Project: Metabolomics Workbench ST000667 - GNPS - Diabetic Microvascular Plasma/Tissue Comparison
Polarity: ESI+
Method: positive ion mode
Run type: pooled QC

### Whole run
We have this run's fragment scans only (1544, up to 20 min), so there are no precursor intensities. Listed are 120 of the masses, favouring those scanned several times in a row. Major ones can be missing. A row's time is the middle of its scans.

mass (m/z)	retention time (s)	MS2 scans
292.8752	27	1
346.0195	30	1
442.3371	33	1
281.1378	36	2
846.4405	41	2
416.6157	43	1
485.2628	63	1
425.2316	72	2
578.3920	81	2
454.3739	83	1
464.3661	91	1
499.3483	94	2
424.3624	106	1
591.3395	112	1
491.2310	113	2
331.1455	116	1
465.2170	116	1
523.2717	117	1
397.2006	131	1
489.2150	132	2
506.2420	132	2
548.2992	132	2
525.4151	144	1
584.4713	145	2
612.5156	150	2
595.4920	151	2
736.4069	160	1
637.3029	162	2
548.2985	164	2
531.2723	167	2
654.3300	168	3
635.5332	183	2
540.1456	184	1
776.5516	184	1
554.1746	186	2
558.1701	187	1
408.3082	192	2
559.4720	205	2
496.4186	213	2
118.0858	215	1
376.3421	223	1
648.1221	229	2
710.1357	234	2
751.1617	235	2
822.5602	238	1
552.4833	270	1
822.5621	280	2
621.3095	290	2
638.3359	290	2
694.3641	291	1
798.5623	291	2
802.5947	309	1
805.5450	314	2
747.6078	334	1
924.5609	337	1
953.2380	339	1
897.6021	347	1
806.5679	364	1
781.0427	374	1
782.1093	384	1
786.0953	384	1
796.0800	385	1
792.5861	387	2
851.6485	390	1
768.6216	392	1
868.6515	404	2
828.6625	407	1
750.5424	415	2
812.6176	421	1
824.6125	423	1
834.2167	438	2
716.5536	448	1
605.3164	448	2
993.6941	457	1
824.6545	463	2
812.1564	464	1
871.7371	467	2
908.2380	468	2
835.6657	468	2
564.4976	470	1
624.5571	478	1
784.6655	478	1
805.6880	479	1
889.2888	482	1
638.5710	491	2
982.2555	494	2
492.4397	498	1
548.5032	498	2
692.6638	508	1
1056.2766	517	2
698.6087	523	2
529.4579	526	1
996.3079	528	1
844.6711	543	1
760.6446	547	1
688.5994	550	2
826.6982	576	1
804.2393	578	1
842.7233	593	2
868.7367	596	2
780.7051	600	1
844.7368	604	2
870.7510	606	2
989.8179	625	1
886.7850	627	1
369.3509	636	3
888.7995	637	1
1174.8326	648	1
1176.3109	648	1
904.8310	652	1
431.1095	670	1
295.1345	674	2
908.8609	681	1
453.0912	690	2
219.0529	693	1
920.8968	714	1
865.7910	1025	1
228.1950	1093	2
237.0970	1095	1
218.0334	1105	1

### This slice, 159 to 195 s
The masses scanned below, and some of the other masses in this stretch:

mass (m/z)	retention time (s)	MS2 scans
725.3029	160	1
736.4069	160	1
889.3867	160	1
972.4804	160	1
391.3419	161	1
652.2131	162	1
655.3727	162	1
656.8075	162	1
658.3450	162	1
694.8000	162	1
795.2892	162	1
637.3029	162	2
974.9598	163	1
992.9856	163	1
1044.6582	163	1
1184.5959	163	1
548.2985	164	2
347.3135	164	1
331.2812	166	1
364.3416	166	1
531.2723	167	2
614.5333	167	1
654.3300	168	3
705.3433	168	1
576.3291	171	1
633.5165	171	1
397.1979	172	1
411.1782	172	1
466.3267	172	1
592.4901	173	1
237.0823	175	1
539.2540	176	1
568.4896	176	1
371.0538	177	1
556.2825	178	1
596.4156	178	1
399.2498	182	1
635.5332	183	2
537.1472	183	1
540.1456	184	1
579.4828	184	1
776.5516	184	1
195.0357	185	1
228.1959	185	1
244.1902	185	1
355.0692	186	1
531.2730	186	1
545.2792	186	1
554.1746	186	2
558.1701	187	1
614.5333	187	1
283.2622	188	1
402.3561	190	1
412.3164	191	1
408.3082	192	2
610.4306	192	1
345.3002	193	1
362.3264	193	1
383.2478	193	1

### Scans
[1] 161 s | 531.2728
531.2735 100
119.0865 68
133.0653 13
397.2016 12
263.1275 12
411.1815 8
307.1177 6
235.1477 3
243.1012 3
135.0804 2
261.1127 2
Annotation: Ion formula probably C33H39O6+. This ion alone may not settle the call. (p = 0.86).
Peak assignments: 531.2735 = precursor; 411.1815 = C24H27O6+; 397.2016 = C24H29O5+; 307.1177 = C16H19O6+; 263.1275 = C15H19O4+; 235.1477 = C18H19+; 133.0653 = C9H9O+; 119.0865 = C9H11+

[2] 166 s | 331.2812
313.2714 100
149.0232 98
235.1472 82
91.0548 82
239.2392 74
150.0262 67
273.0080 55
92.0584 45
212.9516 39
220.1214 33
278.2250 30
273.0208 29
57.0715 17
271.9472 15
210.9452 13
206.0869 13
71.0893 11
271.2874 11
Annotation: Ion formula probably C19H39O4+. This scan alone may not settle the call.

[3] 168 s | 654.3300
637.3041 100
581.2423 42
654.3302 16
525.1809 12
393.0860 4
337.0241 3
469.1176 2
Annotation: [M+NH4]+ of C33H50O8P2; best candidate, uncertain: CC(C)(C)c1ccc(OP2(=O)OCC3(CO2)COP(=O)(Oc2ccc(C(C)(C)C)cc2C(C)(C)C)OC3)c(C(C)(C)C)c1. (p = 0.51).
Ranked candidates for C33H50O8P2 [M+NH4]+: 0.51 CC(C)(C)c1ccc(OP2(=O)OCC3(CO2)COP(=O)(Oc2ccc(C(C)(C)C)cc2C(C)(C)C)OC3)c(C(C)(C)C)c1; 0.49 none of these
Peak assignments: 654.3302 = precursor; 637.3041 = C33H51O8P2+; 581.2423 = C29H43O8P2+; 525.1809 = C25H35O8P2+

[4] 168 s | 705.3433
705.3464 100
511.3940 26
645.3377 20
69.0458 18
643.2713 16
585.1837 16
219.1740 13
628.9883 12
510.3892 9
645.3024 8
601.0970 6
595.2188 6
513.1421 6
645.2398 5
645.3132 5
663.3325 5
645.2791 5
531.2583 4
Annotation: Precursor loses C2H2O to 663.3325. By mass alone: 69.0458 C3H5N2+.

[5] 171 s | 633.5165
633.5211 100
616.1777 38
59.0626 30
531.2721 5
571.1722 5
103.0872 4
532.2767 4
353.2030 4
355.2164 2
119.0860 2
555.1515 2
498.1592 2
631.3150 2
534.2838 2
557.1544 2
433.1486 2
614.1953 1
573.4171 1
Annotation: By mass alone: 119.0860 C9H11+, 103.0872 C4H11N2O+.

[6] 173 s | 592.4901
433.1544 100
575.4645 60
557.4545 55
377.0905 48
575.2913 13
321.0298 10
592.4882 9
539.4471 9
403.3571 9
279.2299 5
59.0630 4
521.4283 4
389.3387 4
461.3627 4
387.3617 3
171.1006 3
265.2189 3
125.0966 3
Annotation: Precursor loses NH3 to 575.4645, H2O + NH3 to 557.4545.

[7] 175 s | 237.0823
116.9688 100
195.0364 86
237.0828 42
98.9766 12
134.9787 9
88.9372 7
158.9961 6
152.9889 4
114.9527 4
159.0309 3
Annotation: Reads as inorganic or metal-containing ion. (p = 0.93)

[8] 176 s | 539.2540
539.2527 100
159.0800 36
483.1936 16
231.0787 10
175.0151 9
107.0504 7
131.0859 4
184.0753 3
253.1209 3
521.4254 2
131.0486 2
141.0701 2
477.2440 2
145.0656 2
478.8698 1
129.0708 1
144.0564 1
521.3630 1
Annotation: Precursor loses C4H8 to 483.1936. By mass alone: 141.0701 C11H9+, 131.0859 C10H11+, 107.0504 C7H7O+.

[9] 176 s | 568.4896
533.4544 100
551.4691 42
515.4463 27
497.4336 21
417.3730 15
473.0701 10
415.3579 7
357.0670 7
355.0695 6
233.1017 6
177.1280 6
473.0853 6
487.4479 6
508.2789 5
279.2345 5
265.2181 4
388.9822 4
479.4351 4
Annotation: Ion formula probably C34H66NO5+. (p = 0.58).
Peak assignments: 551.4691 = C34H63O5+; 533.4544 = C34H61O4+; 515.4463 = C34H59O3+; 497.4336 = C34H57O2+; 279.2345 = C18H31O2+; 265.2181 = C17H29O2+; 177.1280 = C12H17O+

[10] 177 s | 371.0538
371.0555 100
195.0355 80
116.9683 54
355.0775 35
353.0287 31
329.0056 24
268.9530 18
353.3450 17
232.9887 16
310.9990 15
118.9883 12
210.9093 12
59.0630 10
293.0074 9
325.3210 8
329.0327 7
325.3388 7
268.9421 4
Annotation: Reads as metal adduct ion. This scan alone may not settle the call. (p = 0.76)

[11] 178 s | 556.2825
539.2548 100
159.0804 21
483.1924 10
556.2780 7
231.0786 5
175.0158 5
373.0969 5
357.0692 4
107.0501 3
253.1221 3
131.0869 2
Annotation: Ranked ion formulas (unconfirmed): C30H39FN3O6+ 0.15.

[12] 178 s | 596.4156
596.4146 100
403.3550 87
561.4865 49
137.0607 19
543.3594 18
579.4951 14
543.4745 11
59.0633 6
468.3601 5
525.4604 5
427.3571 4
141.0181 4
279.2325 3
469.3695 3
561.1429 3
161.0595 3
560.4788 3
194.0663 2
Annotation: Likely formula C33H54O8 ([M+NH4]+, ion C33H58NO8+).

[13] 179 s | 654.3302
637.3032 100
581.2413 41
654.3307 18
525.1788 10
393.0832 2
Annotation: [M+NH4]+ of C33H50O8P2; best candidate, uncertain: CC(C)(C)c1ccc(OP2(=O)OCC3(CO2)COP(=O)(Oc2ccc(C(C)(C)C)cc2C(C)(C)C)OC3)c(C(C)(C)C)c1. (p = 0.51).
Ranked candidates for C33H50O8P2 [M+NH4]+: 0.51 CC(C)(C)c1ccc(OP2(=O)OCC3(CO2)COP(=O)(Oc2ccc(C(C)(C)C)cc2C(C)(C)C)OC3)c(C(C)(C)C)c1; 0.49 none of these
Peak assignments: 654.3307 = precursor; 637.3032 = C33H51O8P2+; 581.2413 = C29H43O8P2+; 525.1788 = C25H35O8P2+

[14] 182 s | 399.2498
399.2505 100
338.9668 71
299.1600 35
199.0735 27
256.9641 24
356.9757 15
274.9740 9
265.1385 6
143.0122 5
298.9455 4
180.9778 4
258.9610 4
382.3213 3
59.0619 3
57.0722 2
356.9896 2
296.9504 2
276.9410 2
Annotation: Ion formula probably C18H40O7P+.

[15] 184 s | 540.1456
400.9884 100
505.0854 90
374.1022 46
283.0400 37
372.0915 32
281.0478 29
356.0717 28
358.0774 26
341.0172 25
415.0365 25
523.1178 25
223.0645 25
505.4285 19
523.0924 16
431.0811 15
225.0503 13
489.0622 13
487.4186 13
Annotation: Ranked ion formulas (unconfirmed): C22H26N3O13+ 0.23.

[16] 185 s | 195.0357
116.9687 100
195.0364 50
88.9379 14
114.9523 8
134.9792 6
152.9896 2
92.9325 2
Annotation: Reads as inorganic or metal-containing ion. (p = 0.80)

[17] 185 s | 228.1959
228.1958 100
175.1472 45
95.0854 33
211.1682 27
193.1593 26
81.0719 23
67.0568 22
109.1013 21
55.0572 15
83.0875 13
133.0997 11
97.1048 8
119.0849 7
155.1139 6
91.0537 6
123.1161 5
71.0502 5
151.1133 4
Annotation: Composition C13H26NO2+; not identified further.

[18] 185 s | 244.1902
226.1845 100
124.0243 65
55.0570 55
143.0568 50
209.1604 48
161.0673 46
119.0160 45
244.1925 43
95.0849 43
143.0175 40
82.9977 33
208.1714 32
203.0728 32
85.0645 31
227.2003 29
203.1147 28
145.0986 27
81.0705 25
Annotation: Composition C13H26NO3+; not identified further. Some main peaks are unassigned, so the spectrum may be mixed.

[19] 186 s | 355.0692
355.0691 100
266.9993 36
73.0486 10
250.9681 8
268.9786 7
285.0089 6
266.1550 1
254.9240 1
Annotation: Reads as siloxane background ion. (p = 0.95)

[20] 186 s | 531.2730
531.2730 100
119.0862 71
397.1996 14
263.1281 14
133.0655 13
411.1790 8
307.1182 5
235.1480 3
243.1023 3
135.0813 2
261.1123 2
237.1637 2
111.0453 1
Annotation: By mass alone: 119.0862 C9H11+. Ranked ion formulas (unconfirmed): C33H39O6+ 0.29; C26H44O9P+ 0.09.

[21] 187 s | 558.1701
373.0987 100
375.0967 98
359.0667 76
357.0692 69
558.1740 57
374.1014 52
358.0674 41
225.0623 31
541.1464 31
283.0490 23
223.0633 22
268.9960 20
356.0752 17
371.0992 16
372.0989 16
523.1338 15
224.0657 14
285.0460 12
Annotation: Precursor loses NH3 to 541.1464, H2O + NH3 to 523.1338. Ranked ion formulas (unconfirmed): C26H28N3O11+ 0.35.

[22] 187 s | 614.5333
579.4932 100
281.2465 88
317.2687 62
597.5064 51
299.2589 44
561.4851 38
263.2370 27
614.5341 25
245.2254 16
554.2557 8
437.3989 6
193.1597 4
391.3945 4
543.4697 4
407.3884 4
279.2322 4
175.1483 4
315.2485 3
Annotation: Likely formula C36H68O6 ([M+NH4]+, ion C36H72NO6+). (p = 0.89).
Peak assignments: 614.5341 = precursor; 597.5064 = C36H69O6+; 437.3989 = C28H53O3+; 391.3945 = C27H51O+; 317.2687 = C18H37O4+; 299.2589 = C18H35O3+; 281.2465 = C18H33O2+; 263.2370 = C18H31O+; 245.2254 = C18H29+; 193.1597 = C13H21O+

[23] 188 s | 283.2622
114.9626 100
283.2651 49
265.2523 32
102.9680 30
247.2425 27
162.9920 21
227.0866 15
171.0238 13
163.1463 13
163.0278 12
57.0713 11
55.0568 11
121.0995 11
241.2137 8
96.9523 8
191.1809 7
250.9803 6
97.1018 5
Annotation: Composition C18H35O2+; not identified further. Some main peaks are unassigned, so the spectrum may be mixed.

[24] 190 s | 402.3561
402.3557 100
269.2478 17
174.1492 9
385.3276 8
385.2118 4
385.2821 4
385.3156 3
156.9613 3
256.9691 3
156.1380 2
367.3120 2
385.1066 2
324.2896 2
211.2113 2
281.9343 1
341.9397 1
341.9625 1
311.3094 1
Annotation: Ion formula probably C23H48NO4+. (p = 0.79).
Peak assignments: 402.3557 = precursor; 324.2896 = C20H38NO2+; 269.2478 = C17H33O2+; 174.1492 = C9H20NO2+; 156.1380 = C9H18NO+

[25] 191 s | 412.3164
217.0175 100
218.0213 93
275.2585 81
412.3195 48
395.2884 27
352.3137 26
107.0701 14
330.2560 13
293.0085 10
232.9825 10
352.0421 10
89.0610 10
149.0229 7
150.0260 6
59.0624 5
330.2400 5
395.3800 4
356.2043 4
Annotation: By mass alone: 107.0701 C4H11O3+, 89.0610 C4H9O2+.

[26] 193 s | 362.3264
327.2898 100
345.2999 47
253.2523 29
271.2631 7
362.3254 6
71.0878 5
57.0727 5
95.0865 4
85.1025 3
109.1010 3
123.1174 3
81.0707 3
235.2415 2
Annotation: Likely the lipid MG 17:0 (C20H40O4, [M+NH4]+). (p = 0.83).
Peak assignments: 362.3254 = precursor; 345.2999 = C20H41O4+; 327.2898 = C20H39O3+; 271.2631 = C17H35O2+; 253.2523 = C17H33O+; 95.0865 = C7H11+

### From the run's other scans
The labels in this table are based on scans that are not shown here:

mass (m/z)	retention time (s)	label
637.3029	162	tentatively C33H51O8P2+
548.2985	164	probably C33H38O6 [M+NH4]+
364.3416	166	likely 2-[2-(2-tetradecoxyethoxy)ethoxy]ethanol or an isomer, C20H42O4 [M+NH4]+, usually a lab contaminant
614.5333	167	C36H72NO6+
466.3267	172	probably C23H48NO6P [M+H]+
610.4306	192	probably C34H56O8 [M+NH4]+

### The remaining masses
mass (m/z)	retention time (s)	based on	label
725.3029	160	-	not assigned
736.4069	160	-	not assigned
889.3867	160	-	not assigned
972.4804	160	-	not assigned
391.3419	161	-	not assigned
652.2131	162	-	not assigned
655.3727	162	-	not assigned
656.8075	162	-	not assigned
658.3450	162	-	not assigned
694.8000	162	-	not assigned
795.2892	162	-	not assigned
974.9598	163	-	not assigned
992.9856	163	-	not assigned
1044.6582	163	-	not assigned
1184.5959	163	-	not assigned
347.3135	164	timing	probably [M+H]+ of the molecule that gives 364.3416 (likely 2-[2-(2-tetradecoxyethoxy)ethoxy]ethanol or an isomer), usually a lab contaminant
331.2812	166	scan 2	tentatively C19H39O4+
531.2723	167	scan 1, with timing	probably [M+H]+ of the molecule that gives 548.2985 (C33H38O6)
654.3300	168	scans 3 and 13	tentatively CC(C)(C)c1ccc(OP2(=O)OCC3(CO2)COP(=O)(Oc2ccc(C(C)(C)C)cc2C(C)(C)C)OC3)c(C(C)(C)C)c1, C33H50O8P2 [M+NH4]+, usually a lab contaminant
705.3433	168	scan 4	not assigned
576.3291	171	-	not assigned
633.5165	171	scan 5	not assigned
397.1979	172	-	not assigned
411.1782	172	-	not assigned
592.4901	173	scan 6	not assigned
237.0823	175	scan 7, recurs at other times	probably an inorganic or metal-containing ion (perhaps background, or a peak's tail)
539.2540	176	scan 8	not assigned
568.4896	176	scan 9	tentatively C34H66NO5+
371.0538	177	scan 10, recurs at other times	probably a metal adduct ion (perhaps background, or a peak's tail)
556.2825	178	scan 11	not assigned
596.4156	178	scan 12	probably C33H54O8 [M+NH4]+
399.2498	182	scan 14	tentatively C18H40O7P+
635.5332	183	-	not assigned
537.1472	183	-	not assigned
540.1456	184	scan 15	not assigned
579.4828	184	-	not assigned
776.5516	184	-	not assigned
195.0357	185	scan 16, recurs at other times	probably an inorganic or metal-containing ion (perhaps background, or a peak's tail)
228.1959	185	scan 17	probably C13H26NO2+
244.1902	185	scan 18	probably C13H26NO3+ (the spectrum may be mixed)
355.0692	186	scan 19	probably a siloxane background ion
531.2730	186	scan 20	not assigned
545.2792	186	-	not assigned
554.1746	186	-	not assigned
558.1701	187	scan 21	not assigned
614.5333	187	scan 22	probably C36H68O6 [M+NH4]+
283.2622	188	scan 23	probably C18H35O2+ (the spectrum may be mixed)
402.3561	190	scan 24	tentatively C23H48NO4+
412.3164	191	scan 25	not assigned
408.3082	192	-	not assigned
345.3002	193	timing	probably [M+H]+ of the molecule that gives 362.3264 (likely MG 17:0)
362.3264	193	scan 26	likely MG 17:0, C20H40O4 [M+NH4]+
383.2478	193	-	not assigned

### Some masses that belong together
- At 164 s, 2 masses probably come from one molecule, C33H38O6: 548.2985 [M+NH4]+ and 531.2723 [M+H]+.
- At 166 s, 2 masses probably come from one molecule, likely 2-[2-(2-tetradecoxyethoxy)ethoxy]ethanol or an isomer (C20H42O4), usually a lab contaminant: 364.3416 [M+NH4]+ and 347.3135 [M+H]+.
- At 193 s, 2 masses probably come from one molecule, likely MG 17:0 (C20H40O4): 362.3264 [M+NH4]+ and 345.3002 [M+H]+.